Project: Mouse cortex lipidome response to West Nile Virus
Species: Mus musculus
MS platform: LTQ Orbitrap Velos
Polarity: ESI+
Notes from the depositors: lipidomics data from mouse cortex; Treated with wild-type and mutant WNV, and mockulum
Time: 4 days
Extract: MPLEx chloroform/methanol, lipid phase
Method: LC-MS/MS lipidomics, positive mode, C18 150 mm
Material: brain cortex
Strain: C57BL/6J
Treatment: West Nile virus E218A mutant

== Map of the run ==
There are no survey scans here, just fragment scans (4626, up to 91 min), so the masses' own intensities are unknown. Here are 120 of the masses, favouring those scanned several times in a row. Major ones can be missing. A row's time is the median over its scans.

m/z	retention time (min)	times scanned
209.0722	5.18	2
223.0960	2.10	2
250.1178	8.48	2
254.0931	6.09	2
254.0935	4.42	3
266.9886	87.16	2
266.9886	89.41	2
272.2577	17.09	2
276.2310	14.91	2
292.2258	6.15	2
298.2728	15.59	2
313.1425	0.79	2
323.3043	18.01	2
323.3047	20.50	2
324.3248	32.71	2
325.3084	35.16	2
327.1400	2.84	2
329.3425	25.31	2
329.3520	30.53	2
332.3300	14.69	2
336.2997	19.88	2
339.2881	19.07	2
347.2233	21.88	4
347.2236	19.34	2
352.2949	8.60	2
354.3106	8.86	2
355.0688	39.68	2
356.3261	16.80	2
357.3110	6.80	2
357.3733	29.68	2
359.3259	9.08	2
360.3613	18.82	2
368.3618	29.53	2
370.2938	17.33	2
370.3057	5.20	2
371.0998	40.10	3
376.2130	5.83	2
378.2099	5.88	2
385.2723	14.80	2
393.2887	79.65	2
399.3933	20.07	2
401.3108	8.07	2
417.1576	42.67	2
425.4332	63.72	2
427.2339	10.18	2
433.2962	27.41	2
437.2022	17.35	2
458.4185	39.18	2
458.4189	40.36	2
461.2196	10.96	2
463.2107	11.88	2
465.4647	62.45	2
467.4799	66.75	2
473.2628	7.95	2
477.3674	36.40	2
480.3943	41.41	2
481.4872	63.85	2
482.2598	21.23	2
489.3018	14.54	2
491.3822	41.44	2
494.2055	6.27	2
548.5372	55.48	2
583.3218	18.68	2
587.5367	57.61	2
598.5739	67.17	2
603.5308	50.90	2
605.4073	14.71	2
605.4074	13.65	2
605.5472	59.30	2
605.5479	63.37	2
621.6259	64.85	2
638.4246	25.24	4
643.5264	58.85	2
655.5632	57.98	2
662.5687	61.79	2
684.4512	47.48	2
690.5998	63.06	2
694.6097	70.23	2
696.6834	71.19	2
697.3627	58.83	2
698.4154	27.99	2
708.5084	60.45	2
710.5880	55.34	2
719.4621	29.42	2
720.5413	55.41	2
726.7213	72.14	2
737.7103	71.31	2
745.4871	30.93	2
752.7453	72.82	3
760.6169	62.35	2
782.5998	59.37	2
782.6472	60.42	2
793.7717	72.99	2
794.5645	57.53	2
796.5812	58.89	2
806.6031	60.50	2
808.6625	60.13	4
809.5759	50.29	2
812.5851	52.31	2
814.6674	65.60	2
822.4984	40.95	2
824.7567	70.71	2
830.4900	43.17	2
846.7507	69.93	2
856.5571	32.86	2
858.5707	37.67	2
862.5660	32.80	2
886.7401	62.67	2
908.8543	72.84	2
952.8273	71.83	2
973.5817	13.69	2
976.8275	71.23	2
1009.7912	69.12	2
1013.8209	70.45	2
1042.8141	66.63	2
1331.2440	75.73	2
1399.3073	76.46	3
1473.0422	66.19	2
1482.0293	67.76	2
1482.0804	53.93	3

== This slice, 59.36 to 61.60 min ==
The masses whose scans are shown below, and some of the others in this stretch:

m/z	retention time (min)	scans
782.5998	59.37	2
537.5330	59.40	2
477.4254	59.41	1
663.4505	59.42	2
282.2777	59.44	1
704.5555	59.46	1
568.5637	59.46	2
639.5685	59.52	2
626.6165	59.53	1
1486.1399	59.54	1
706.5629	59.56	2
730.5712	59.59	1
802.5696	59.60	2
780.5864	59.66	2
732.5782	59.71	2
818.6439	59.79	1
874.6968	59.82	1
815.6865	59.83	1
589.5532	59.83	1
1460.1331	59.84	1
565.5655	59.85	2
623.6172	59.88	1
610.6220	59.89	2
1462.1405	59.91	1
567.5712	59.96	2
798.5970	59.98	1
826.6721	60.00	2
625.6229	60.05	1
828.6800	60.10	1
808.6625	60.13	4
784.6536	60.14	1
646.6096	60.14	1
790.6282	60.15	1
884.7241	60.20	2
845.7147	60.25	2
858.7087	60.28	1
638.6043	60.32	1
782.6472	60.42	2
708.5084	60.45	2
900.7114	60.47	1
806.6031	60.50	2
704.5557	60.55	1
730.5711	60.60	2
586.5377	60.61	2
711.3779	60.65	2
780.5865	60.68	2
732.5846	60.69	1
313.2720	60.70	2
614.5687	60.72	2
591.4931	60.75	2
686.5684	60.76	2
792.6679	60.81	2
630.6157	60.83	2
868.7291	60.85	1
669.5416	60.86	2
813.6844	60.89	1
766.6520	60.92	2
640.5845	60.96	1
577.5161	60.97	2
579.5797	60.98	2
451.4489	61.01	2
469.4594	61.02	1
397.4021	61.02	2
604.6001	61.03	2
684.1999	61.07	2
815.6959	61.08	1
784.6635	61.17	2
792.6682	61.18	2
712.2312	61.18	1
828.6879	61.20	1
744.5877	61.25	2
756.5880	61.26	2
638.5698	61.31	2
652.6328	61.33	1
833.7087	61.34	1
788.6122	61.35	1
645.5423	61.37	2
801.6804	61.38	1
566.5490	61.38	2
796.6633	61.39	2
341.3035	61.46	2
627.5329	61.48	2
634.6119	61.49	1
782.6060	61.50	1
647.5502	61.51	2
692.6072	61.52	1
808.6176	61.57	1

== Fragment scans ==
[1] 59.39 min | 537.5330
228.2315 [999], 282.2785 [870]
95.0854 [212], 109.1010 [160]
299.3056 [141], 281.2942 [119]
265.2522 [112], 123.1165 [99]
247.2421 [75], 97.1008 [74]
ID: C34H69N2O2+; most likely C34H68N2O2 as [M+H]+. No structure assigned. Estimated probability 0.96. Likely class: Fatty Acyls.
Peak formulas, by exact mass: 95.0854: C7H11+; 97.1008: C7H13+; 109.1010: C8H13+; 123.1165: C9H15+; 228.2315: C14H30NO+; 247.2421: C18H31+; 265.2522: C18H33O+; 281.2942: C18H37N2+; 282.2785: C18H36NO+; 299.3056: C18H39N2O+

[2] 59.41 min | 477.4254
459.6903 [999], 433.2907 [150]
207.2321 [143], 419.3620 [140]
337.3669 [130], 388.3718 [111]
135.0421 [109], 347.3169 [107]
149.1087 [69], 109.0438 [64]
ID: Tentative composition C29H58NaO3+. This ion alone may not settle the call.

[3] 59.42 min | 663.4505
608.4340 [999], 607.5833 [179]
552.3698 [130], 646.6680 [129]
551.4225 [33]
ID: [M+H]+ of C42H63O4P, probably Tris(2,4-di-tert-butylphenyl)phosphate, CC(C)(C)c1ccc(OP(=O)(Oc2ccc(C(C)(C)C)cc2C(C)(C)C)Oc2ccc(C(C)(C)C)cc2C(C)(C)C)c(C(C)(C)C)c1. Estimated probability 0.77. Likely class: Organic phosphoric acids and derivatives. A better scan would help confirm this.
Ranked candidates for C42H63O4P [M+H]+: 0.77 Tris(2,4-di-tert-butylphenyl)phosphate, CC(C)(C)c1ccc(OP(=O)(Oc2ccc(C(C)(C)C)cc2C(C)(C)C)Oc2ccc(C(C)(C)C)cc2C(C)(C)C)c(C(C)(C)C)c1; 0.23 something else
Peak formulas, by exact mass: 552.3698: C35H53O3P+•; 608.4340: C39H61O3P+•

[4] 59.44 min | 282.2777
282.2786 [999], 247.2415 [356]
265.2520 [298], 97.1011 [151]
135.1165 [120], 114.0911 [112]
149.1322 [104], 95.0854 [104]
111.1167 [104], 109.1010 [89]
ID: Composition C18H36NO+; not identified further. Estimated probability 1.00. Likely class: Fatty Acyls.
Peak formulas, by exact mass: 95.0854: C7H11+ loss of C11H25NO; 97.1011: C7H13+ loss of C11H23NO; 109.1010: C8H13+ loss of C10H23NO; 111.1167: C8H15+ loss of C10H21NO; 114.0911: C6H12NO+ loss of C12H24; 135.1165: C10H15+; 149.1322: C11H17+; 247.2415: C18H31+ loss of H2O + NH3; 265.2520: C18H33O+ loss of NH3; 282.2786: precursor

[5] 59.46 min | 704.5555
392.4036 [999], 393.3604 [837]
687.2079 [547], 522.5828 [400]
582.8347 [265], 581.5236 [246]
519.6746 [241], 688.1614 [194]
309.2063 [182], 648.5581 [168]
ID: Tentative composition C39H79NO7P+. A better scan would help confirm this.

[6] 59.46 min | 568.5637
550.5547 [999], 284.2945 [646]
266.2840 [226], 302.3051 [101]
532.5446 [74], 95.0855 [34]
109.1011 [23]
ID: C36H73NO3, seen as [M+H]+: Cer 36:0;O2. Compound class: ceramide.
Peak formulas, by exact mass: 95.0855: C7H11+; 109.1011: C8H13+; 266.2840: C18H36N+; 284.2945: C18H38NO+; 302.3051: C18H40NO2+; 532.5446: C36H70NO+ loss of 2 H2O; 550.5547: C36H72NO2+ loss of H2O

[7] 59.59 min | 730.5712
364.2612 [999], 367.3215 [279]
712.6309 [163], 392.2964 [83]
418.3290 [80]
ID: Composition C41H81NO7P+; not identified further. Estimated probability 0.94. Likely class: Glycerophospholipids.
Peak formulas, by exact mass: 364.2612: C18H39NO4P+; 367.3215: C23H43O3+

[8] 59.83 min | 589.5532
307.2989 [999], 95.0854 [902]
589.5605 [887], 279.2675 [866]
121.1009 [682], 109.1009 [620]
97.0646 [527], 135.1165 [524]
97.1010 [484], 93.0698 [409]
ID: Tentative composition C39H73O3+. Estimated probability 0.59.
Peak formulas, by exact mass: 93.0698: C7H9+; 95.0854: C7H11+; 97.0646: C6H9O+; 97.1010: C7H13+; 109.1009: C8H13+; 121.1009: C9H13+; 135.1165: C10H15+; 279.2675: C19H35O+; 307.2989: C21H39O+; 589.5605: precursor

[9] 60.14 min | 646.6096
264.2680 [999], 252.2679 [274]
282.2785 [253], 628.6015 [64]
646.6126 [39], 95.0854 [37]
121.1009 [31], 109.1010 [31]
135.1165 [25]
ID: Level 3: Cer 18:1;O2/24:2 | C42H79NO3 | [M+H]+.
Peak formulas, by exact mass: 252.2679: C17H34N+; 264.2680: C18H34N+; 282.2785: C18H36NO+; 628.6015: C42H78NO2+ loss of H2O; 646.6126: precursor

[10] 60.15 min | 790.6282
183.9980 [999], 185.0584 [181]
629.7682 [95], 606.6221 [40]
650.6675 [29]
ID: Composition C44H89NO8P+; not identified further. Much of the strong signal is not assigned to this ion.

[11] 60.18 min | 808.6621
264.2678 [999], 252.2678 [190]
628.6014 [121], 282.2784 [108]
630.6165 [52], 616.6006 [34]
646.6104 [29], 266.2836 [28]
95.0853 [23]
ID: hexosylceramide; HexCer 18:1;O2/24:2; C48H89NO8; [M+H]+.
Peak formulas, by exact mass: 252.2678: C17H34N+; 264.2678: C18H34N+; 282.2784: C18H36NO+; 628.6014: C42H78NO2+ loss of C6H12O6; 630.6165: C42H80NO2+ loss of C6H10O6

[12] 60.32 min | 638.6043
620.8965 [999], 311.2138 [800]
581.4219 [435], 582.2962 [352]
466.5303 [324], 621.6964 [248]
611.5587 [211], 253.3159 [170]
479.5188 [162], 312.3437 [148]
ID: Tentative composition C40H80NO4+. A better scan would help confirm this.

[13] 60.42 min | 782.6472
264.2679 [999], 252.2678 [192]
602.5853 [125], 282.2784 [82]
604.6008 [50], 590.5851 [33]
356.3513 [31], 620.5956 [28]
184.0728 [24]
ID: Lipid: HexCer 18:1;O2/22:1 (C46H87NO8, [M+H]+).
Peak formulas, by exact mass: 252.2678: C17H34N+; 264.2679: C18H34N+; 282.2784: C18H36NO+; 602.5853: C40H76NO2+ loss of C6H12O6; 604.6008: C40H78NO2+ loss of C6H10O6

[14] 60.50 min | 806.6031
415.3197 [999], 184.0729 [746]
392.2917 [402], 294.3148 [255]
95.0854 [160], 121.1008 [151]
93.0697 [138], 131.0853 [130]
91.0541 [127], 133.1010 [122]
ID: Composition C47H85NO7P+; not identified further. Estimated probability 0.99. Likely class: Glycerophospholipids.
Peak formulas, by exact mass: 91.0541: C7H7+; 93.0697: C7H9+; 95.0854: C7H11+; 121.1008: C9H13+; 131.0853: C10H11+; 133.1010: C10H13+; 184.0729: C5H15NO4P+; 294.3148: C20H40N+; 392.2917: C20H43NO4P+; 415.3197: C27H43O3+

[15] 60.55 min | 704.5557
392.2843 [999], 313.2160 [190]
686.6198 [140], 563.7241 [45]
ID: Tentative composition C39H79NO7P+. A better scan would help confirm this. Much of the strong signal is not assigned to this ion.

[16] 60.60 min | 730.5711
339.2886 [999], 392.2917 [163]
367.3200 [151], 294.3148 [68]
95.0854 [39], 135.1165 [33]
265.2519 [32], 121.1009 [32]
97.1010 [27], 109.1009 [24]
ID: Composition C41H81NO7P+; not identified further. Estimated probability 0.99. Likely class: Glycerophospholipids.
Peak formulas, by exact mass: 294.3148: C20H40N+; 339.2886: C21H39O3+; 367.3200: C23H43O3+; 392.2917: C20H43NO4P+

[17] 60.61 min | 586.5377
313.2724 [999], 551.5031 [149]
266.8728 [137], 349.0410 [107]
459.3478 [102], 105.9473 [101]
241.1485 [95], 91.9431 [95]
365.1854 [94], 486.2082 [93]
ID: Level 3: DG 16:0_16:0 | C35H68O5 | [M+NH4]+.
Peak formulas, by exact mass: 313.2724: C19H37O3+; 551.5031: C35H67O4+ loss of H2O + NH3

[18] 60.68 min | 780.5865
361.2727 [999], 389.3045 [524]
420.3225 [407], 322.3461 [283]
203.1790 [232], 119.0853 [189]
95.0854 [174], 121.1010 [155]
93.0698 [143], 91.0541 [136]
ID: Composition C45H83NO7P+; not identified further. Estimated probability 1.00. Likely class: Glycerophospholipids.
Peak formulas, by exact mass: 91.0541: C7H7+; 93.0698: C7H9+; 95.0854: C7H11+; 119.0853: C9H11+; 121.1010: C9H13+; 203.1790: C15H23+; 322.3461: C22H44N+; 361.2727: C23H37O3+; 389.3045: C25H41O3+; 420.3225: C22H47NO4P+

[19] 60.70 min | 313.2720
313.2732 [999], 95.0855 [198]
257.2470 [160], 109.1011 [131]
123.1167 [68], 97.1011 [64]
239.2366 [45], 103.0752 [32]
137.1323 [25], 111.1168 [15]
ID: Composition C19H37O3+; not identified further. Estimated probability 1.00. Likely class: Glycerolipids.
Peak formulas, by exact mass: 95.0855: C7H11+; 97.1011: C7H13+; 103.0752: C5H11O2+; 109.1011: C8H13+; 111.1168: C8H15+; 123.1167: C9H15+ loss of C10H22O3; 137.1323: C10H17+ loss of C9H20O3; 239.2366: C16H31O+ loss of C3H6O2; 257.2470: C16H33O2+ loss of C3H4O; 313.2732: precursor

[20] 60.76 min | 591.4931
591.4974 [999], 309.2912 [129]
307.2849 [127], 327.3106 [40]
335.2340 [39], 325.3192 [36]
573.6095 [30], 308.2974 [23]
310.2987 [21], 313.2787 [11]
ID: Composition C35H68NaO5+; not identified further. This ion alone may not settle the call.

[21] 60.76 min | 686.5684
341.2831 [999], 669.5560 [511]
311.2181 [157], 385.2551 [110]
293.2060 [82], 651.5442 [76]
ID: Tentative composition C43H76NO5+.
Peak formulas, by exact mass: 341.2831: C24H37O+

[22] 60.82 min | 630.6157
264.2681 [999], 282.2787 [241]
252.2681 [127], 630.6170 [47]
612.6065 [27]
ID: The fragments point to ceramide: Cer 18:1;O2/24:1, C42H81NO3, [M+H-H2O]+.
Peak formulas, by exact mass: 252.2681: C17H34N+; 264.2681: C18H34N+; 282.2787: C18H36NO+; 630.6170: precursor

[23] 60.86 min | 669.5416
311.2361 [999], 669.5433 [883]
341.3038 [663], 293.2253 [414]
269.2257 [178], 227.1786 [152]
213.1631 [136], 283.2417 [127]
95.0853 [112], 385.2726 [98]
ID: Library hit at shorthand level: DG 18:0_22:6 | C43H72O5 | [M+H]+. (diacylglycerol).
Peak formulas, by exact mass: 95.0853: C7H11+; 213.1631: C16H21+; 227.1786: C17H23+; 269.2257: C20H29+; 283.2417: C21H31+; 293.2253: C22H29+; 311.2361: C22H31O+; 341.3038: C21H41O3+; 385.2726: C25H37O3+; 669.5433: precursor

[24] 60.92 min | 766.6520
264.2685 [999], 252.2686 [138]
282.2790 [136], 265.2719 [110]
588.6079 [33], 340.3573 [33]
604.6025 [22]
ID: C46H88NO7+; most likely C46H89NO8 as [M+H-H2O]+. No structure assigned. Estimated probability 0.99. Likely class: Sphingolipids.
Peak formulas, by exact mass: 252.2686: C17H34N+; 264.2685: C18H34N+; 282.2790: C18H36NO+

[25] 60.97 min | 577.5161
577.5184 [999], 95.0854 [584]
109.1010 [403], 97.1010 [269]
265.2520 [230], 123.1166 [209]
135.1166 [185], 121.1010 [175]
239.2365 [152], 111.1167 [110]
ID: Composition C37H69O4+; not identified further. Estimated probability 1.00. Likely class: Glycerolipids.
Peak formulas, by exact mass: 95.0854: C7H11+; 97.1010: C7H13+; 109.1010: C8H13+; 111.1167: C8H15+; 121.1010: C9H13+; 123.1166: C9H15+; 135.1166: C10H15+; 239.2365: C16H31O+; 265.2520: C18H33O+; 577.5184: precursor

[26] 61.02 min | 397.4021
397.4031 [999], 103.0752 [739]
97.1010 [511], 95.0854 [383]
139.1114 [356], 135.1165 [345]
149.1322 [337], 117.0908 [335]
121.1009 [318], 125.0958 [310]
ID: Tentative composition C26H53O2+. Estimated probability 0.85. Likely class: Fatty Acyls.
Peak formulas, by exact mass: 95.0854: C7H11+; 97.1010: C7H13+; 103.0752: C5H11O2+; 117.0908: C6H13O2+; 121.1009: C9H13+; 125.0958: C8H13O+; 135.1165: C10H15+; 139.1114: C9H15O+; 149.1322: C11H17+; 397.4031: precursor

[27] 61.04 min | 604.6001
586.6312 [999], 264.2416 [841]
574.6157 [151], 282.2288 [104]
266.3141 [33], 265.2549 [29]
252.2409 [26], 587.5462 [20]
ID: Reads as inorganic or metal-containing ion. Estimated probability 0.80.

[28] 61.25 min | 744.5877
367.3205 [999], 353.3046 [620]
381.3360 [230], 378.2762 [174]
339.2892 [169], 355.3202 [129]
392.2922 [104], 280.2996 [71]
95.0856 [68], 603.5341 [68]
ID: C42H83NO7P+; most likely C42H82NO7P as [M+H]+. No structure assigned. Estimated probability 0.99. Likely class: Glycerophospholipids.
Peak formulas, by exact mass: 95.0856: C7H11+; 280.2996: C19H38N+; 339.2892: C21H39O3+; 353.3046: C22H41O3+; 355.3202: C22H43O3+; 367.3205: C23H43O3+; 378.2762: C19H41NO4P+; 381.3360: C24H45O3+; 392.2922: C20H43NO4P+; 603.5341: C39H71O4+

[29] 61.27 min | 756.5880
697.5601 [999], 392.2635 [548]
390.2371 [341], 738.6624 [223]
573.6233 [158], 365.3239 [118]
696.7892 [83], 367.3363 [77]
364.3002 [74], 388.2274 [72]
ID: Composition C43H83NO7P+; not identified further. A better scan would help confirm this.

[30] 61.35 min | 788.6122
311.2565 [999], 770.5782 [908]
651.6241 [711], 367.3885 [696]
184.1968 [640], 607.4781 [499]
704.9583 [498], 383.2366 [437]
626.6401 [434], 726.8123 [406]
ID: Tentative composition C44H87NO8P+.

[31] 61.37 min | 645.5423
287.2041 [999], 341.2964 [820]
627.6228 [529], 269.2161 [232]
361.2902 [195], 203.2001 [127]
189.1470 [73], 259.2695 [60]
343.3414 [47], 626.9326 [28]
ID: Tentative composition C41H73O5+. A better scan would help confirm this. Much of the strong signal is not assigned to this ion.

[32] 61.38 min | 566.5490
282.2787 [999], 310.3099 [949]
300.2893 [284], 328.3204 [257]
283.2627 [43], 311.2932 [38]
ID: C36H72NO3+; most likely C36H71NO3 as [M+H]+. No structure assigned. Estimated probability 0.99. Likely class: Fatty Acyls.
Ranked candidates for C36H71NO3 [M+H]+: 0.06 N-hexadecanoyl-N-(2-hydroxyethyl)octadecanamide, CCCCCCCCCCCCCCCCCC(=O)N(CCO)C(=O)CCCCCCCCCCCCCCC; 0.03 CCCCCCCCCCCCCCCCCC(=O)NCCOC(=O)CCCCCCCCCCCCCCC (in silico); 0.03 CCCCCCCCCCCCCCCCCC(=O)OCCNC(=O)CCCCCCCCCCCCCCC (in silico); 0.88 something else
Peak formulas, by exact mass: 282.2787: C18H36NO+; 283.2627: C18H35O2+; 300.2893: C18H38NO2+; 310.3099: C20H40NO+; 328.3204: C20H42NO2+

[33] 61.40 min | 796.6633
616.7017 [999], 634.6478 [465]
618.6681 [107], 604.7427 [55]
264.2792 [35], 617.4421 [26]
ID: Composition C47H90NO8+; not identified further. A better scan would help confirm this. Much of the strong signal is not assigned to this ion.

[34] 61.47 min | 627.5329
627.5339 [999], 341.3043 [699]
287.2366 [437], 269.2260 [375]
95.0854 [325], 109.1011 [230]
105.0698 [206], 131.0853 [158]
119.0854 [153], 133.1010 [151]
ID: C41H71O4+; most likely C41H72O5 as [M+H-H2O]+. No structure assigned. Estimated probability 0.93. Likely class: Glycerolipids.
Peak formulas, by exact mass: 95.0854: C7H11+; 105.0698: C8H9+; 109.1011: C8H13+; 119.0854: C9H11+; 131.0853: C10H11+; 133.1010: C10H13+; 269.2260: C20H29+; 287.2366: C20H31O+; 341.3043: C21H41O3+; 627.5339: precursor

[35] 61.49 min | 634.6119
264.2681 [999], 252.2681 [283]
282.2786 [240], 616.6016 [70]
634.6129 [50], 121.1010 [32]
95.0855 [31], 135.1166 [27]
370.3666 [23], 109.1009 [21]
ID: Cer 18:1;O2/23:1, C41H79NO3, [M+H]+; ceramide by its class-specific fragments.
Peak formulas, by exact mass: 252.2681: C17H34N+; 264.2681: C18H34N+; 282.2786: C18H36NO+; 616.6016: C41H78NO2+ loss of H2O; 634.6129: precursor

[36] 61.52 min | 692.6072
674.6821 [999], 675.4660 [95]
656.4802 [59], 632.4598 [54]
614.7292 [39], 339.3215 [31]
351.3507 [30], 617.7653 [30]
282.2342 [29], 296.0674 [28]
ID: Tentative composition C43H80NO5+. The selected precursor is its M+2 isotope peak.

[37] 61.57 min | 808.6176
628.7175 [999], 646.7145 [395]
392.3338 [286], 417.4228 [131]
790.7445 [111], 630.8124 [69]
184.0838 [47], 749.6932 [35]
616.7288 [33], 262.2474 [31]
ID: Tentative composition C47H87NO7P+. A better scan would help confirm this. Much of the strong signal is not assigned to this ion.

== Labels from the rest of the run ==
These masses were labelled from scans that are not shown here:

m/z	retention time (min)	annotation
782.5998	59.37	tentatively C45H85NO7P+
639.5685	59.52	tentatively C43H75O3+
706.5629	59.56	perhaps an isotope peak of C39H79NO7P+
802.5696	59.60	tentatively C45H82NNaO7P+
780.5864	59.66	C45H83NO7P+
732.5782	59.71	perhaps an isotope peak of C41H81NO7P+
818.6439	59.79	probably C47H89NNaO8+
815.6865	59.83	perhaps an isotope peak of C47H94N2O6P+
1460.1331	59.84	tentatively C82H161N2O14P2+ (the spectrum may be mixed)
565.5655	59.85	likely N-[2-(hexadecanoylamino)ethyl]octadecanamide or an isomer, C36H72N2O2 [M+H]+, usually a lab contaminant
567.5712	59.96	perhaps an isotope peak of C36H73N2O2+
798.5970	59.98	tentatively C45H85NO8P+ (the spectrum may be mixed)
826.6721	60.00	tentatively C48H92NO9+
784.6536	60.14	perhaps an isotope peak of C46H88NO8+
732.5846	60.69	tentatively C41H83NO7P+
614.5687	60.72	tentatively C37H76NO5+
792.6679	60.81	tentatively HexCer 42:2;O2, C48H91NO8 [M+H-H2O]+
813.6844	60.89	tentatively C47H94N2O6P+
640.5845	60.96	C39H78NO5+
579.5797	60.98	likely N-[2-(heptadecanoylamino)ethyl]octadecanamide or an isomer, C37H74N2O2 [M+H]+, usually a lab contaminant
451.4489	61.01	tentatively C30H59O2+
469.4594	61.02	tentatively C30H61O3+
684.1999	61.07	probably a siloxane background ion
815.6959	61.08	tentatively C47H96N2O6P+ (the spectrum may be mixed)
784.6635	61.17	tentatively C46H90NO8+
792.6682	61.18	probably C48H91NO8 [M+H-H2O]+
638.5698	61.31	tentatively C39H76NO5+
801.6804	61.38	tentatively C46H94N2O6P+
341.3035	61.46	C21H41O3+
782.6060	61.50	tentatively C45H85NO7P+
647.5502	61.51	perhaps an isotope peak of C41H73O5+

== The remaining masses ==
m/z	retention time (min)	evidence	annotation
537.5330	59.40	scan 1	probably C34H68N2O2 [M+H]+
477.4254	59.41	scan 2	tentatively C29H58NaO3+
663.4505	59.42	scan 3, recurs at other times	likely Tris(2,4-di-tert-butylphenyl)phosphate, C42H63O4P [M+H]+, usually a lab contaminant (perhaps background, or a peak's tail)
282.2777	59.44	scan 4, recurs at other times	C18H36NO+ (perhaps background, or a peak's tail)
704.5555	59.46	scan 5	tentatively C39H79NO7P+
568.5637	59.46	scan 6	putatively Cer 36:0;O2, C36H73NO3 [M+H]+
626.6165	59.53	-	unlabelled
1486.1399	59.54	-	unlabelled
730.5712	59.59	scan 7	C41H81NO7P+
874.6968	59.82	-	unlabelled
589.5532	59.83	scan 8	tentatively C39H73O3+
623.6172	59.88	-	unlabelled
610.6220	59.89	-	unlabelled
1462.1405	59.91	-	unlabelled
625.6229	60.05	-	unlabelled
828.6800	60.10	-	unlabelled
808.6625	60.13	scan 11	HexCer 18:1;O2/24:2, C48H89NO8 [M+H]+
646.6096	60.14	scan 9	Cer 18:1;O2/24:2, C42H79NO3 [M+H]+
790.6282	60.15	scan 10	probably C44H89NO8P+ (the spectrum may be mixed)
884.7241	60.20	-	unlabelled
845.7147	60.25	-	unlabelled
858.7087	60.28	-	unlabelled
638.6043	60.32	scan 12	tentatively C40H80NO4+
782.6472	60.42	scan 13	HexCer 18:1;O2/22:1, C46H87NO8 [M+H]+
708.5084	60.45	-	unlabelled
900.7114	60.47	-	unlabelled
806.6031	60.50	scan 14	C47H85NO7P+
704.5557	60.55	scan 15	tentatively C39H79NO7P+ (the spectrum may be mixed)
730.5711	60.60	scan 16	C41H81NO7P+
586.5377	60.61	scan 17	DG 16:0_16:0, C35H68O5 [M+NH4]+
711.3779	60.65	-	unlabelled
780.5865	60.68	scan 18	C45H83NO7P+
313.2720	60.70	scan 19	C19H37O3+
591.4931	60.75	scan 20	probably C35H68NaO5+
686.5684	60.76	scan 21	tentatively C43H76NO5+
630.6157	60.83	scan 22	Cer 18:1;O2/24:1, C42H81NO3 [M+H-H2O]+
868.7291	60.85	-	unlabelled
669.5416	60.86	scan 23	putatively DG 18:0_22:6, C43H72O5 [M+H]+
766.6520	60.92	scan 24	probably C46H89NO8 [M+H-H2O]+
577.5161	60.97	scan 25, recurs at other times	C37H69O4+ (perhaps background, or a peak's tail)
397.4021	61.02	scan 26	tentatively C26H53O2+
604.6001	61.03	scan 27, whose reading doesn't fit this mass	unlabelled
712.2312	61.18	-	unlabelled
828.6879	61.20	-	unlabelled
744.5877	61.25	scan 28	probably C42H82NO7P [M+H]+
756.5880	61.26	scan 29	probably C43H83NO7P+
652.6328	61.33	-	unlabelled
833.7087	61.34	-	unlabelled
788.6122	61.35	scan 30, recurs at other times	tentatively C44H87NO8P+ (perhaps background, or a peak's tail)
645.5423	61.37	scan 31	tentatively C41H73O5+ (the spectrum may be mixed)
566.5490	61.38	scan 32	probably C36H71NO3 [M+H]+
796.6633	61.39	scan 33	probably C47H90NO8+ (the spectrum may be mixed)
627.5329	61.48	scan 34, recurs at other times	probably C41H72O5 [M+H-H2O]+ (perhaps background, or a peak's tail)
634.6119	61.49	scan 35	Cer 18:1;O2/23:1, C41H79NO3 [M+H]+
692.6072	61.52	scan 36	perhaps an isotope peak of C43H80NO5+
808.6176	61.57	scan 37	tentatively C47H87NO7P+ (the spectrum may be mixed)